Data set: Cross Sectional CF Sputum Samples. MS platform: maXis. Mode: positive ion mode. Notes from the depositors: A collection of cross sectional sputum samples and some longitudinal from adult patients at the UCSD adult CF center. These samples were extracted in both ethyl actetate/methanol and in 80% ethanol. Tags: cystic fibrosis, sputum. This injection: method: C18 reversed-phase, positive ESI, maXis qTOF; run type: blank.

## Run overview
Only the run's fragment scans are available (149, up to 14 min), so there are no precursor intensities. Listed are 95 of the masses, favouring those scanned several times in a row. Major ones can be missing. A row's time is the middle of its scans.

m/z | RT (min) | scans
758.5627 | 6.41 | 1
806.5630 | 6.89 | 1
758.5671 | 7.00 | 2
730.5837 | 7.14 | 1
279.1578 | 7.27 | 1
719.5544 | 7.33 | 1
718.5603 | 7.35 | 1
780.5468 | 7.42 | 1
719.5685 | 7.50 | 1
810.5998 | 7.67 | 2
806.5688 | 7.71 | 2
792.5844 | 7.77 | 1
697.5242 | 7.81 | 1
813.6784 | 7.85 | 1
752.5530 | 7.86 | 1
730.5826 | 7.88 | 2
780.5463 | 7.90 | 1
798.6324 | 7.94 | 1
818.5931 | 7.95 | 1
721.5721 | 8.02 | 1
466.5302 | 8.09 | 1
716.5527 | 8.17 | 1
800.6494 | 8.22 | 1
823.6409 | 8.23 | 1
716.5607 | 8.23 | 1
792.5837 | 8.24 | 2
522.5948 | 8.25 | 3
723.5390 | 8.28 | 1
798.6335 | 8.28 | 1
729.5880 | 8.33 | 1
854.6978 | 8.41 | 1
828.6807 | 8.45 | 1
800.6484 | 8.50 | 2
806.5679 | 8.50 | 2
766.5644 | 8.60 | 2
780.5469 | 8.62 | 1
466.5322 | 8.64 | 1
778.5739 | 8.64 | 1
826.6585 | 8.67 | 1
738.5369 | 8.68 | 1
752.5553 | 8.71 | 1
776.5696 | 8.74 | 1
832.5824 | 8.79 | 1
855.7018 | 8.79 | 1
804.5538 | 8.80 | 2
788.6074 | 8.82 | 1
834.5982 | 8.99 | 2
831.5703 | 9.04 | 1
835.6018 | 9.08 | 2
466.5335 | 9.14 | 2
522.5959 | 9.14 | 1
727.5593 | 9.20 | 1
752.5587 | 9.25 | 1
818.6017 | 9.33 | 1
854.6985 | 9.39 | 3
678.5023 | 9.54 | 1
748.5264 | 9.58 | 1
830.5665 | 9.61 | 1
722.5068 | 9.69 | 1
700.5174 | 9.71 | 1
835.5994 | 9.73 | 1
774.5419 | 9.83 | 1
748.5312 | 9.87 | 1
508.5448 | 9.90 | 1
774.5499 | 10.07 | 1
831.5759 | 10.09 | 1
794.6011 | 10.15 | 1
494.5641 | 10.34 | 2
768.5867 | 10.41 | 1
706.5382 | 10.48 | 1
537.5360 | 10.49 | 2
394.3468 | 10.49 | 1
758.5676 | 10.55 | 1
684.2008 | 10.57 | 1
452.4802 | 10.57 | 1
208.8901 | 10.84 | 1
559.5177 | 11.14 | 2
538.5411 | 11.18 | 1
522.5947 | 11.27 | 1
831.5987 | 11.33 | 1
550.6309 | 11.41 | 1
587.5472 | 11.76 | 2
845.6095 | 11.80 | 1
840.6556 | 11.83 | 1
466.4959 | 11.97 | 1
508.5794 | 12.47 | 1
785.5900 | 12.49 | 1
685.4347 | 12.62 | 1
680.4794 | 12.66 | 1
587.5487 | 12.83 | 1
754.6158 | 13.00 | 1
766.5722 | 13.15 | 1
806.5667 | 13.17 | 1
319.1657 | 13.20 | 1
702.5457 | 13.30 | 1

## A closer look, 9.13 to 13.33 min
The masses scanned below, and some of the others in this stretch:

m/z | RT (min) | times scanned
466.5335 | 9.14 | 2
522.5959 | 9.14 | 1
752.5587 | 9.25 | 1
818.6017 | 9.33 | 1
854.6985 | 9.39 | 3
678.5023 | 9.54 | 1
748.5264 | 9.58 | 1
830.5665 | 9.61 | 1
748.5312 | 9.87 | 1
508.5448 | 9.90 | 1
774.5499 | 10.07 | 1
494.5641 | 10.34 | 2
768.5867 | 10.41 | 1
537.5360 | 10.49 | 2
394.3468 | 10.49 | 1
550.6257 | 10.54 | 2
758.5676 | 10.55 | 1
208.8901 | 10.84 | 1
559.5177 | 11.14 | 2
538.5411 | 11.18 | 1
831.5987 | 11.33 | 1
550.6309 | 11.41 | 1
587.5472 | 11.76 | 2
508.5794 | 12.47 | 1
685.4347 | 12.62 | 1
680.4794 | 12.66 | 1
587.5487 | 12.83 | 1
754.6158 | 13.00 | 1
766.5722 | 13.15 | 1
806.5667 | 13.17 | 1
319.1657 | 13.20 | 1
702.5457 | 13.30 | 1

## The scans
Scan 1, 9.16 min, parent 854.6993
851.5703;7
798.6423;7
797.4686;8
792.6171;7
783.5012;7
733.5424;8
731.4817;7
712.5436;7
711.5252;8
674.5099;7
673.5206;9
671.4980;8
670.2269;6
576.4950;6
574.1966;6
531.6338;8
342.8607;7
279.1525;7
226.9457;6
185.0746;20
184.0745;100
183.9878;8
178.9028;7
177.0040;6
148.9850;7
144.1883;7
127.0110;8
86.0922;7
ether phosphatidylcholine; PC O-42:3; C50H96NO7P; [M+H]+.
Peak assignments: 671.4980 C38H72O7P+ (loss of C12H25N); 673.5206 C38H74O7P+ (loss of C12H23N); 674.5099 C37H73NO7P+ (loss of C13H24); 798.6423 C46H89NO7P+ (loss of C4H8)

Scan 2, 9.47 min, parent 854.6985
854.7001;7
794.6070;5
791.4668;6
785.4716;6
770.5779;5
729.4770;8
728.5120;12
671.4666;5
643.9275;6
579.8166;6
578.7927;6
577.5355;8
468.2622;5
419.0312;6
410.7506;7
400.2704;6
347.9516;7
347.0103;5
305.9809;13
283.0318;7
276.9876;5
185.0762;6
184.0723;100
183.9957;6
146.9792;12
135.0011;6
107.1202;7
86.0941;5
C50H97NO7P+; most likely C50H96NO7P as [M+H]+. No structure assigned. Class: Glycerophospholipids.

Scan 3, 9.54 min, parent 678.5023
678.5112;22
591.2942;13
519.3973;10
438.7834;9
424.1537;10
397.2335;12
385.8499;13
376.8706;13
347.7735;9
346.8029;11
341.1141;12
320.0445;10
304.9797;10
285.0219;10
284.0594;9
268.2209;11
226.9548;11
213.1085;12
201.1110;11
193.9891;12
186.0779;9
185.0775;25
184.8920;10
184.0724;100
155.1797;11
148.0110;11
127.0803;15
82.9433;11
Lipid: PC 28:0 (C36H72NO8P, [M+H]+). Only the total of carbons and double bonds is known.
Peak assignments: 155.1797 C11H23+; 201.1110 C10H17O4+; 397.2335 C18H38O7P+; 678.5112 precursor

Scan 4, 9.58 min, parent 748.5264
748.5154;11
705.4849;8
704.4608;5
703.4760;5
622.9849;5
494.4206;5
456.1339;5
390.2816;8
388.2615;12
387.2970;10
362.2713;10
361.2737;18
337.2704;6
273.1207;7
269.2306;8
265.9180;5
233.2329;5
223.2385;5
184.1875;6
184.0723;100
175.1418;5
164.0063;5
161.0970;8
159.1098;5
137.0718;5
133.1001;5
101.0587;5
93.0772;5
Tentative composition C43H75NO7P+. Class: Glycerophospholipids.
Peak assignments: 101.0587 C5H9O2+; 133.1001 C10H13+; 161.0970 C11H13O+; 361.2737 C23H37O3+; 362.2713 C22H36NO3+; 390.2816 C27H36NO+; 494.4206 C30H56NO4+; 704.4608 C40H67NO7P+ (loss of C3H8); 705.4849 C41H70O7P+ (loss of C2H5N)

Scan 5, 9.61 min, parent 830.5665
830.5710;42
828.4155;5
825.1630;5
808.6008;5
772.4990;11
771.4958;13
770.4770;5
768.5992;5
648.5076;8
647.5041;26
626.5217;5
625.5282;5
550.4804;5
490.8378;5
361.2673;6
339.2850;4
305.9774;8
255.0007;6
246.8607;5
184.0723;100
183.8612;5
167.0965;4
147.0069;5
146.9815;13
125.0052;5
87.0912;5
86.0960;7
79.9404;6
C48H81NO8P+; most likely C48H80NO8P as [M+H]+. No structure assigned. Class: Glycerophospholipids.
Peak assignments: 86.0960 C5H12N+; 550.4804 C34H64NO4+; 771.4958 C45H72O8P+ (loss of C3H9N); 772.4990 C45H73O8P+•; 830.5710 precursor

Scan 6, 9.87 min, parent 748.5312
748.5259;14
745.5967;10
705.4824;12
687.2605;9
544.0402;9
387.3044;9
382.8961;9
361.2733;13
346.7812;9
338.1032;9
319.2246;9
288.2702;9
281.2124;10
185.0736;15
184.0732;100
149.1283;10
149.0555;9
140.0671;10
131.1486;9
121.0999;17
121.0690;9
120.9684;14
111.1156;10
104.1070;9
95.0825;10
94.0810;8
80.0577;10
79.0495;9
No formula scored well. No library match.

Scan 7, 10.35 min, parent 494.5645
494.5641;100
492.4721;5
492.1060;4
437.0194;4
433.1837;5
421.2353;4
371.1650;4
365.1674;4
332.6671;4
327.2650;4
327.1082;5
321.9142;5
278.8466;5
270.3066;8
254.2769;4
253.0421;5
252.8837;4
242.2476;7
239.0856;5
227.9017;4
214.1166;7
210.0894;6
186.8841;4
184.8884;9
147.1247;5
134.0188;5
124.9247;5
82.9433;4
Tentative composition C34H72N+. A better scan would help confirm this.

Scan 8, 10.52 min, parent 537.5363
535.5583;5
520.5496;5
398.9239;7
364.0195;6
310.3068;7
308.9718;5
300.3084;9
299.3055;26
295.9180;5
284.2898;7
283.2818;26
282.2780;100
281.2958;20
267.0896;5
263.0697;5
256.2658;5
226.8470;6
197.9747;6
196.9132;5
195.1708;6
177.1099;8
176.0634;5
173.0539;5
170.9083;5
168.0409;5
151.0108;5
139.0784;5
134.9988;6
Tentative composition C34H69N2O2+.
Candidates for C34H68N2O2 [M+H]+, with the chance of each: N-[2-(hexadecanoylamino)ethyl]hexadecanamide, CCCCCCCCCCCCCCCC(=O)NCCNC(=O)CCCCCCCCCCCCCCC 0.29; something else 0.71
Peak assignments: 281.2958 C18H37N2+; 282.2780 C18H36NO+; 299.3055 C18H39N2O+

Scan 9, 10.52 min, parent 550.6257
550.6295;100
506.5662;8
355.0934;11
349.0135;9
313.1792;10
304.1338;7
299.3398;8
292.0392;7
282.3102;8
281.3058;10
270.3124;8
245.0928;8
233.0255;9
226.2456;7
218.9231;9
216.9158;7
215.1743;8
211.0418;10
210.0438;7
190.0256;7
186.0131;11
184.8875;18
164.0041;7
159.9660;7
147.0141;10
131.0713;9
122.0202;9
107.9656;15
Tentative composition C38H80N+. A better scan would help confirm this.

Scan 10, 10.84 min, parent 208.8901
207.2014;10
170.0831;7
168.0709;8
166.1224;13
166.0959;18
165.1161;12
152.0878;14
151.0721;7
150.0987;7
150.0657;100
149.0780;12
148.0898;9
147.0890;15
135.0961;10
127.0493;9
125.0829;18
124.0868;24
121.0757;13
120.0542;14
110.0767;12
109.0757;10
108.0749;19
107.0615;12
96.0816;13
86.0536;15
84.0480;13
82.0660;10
No formula scored well. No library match.

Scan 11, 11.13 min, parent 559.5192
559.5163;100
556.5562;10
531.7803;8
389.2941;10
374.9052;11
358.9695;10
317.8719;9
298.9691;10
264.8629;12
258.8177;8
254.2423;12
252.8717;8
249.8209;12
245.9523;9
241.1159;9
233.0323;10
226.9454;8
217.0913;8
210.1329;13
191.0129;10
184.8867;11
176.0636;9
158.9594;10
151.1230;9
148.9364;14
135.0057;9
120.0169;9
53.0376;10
Tentative composition C34H68N2NaO2+. Another ion of the same compound would help confirm this.

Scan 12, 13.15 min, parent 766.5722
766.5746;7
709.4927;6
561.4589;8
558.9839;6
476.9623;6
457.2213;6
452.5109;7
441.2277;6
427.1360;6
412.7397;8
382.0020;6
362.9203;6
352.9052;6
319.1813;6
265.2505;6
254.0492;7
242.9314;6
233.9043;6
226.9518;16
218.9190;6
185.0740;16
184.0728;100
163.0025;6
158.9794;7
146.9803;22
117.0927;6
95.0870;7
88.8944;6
Ion formula C44H81NO7P+; adduct and structure open. Class: Glycerophospholipids.

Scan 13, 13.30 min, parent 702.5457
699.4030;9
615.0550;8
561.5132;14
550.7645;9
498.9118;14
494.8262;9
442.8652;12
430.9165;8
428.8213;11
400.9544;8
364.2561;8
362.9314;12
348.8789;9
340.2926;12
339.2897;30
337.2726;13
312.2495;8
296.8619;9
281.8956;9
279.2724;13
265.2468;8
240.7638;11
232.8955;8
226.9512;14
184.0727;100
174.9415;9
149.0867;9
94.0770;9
Tentative composition C39H77NO7P+.
Peak assignments: 174.9415 C4O6P+; 337.2726 C21H37O3+; 339.2897 C21H39O3+

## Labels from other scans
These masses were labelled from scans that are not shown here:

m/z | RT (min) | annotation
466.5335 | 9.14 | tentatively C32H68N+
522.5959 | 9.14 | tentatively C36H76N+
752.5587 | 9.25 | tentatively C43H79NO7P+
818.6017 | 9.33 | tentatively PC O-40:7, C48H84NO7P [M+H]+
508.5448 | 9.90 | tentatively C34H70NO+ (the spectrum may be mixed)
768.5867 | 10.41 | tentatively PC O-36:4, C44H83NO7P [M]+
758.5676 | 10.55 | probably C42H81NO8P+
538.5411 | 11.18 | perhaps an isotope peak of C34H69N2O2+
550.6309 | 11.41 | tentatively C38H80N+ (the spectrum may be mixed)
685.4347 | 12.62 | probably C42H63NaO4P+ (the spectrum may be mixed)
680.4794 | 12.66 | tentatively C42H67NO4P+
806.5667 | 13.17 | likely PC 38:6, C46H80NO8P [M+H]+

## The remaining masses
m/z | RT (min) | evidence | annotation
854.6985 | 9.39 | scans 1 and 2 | PC O-42:3, C50H96NO7P [M+H]+
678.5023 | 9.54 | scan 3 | PC 28:0, C36H72NO8P [M+H]+
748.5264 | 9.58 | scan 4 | tentatively C43H75NO7P+
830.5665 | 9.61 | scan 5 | probably C48H80NO8P [M+H]+
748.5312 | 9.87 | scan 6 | unknown
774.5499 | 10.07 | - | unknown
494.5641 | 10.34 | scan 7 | tentatively C34H72N+
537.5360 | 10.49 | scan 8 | tentatively C34H69N2O2+
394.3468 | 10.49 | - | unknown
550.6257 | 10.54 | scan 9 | tentatively C38H80N+
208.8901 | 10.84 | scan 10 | unknown
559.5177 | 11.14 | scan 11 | tentatively C34H68N2NaO2+
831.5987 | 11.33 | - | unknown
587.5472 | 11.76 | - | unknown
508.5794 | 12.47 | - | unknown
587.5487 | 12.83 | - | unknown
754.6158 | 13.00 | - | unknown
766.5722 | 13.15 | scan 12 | C44H81NO7P+
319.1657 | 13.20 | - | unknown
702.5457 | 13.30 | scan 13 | tentatively C39H77NO7P+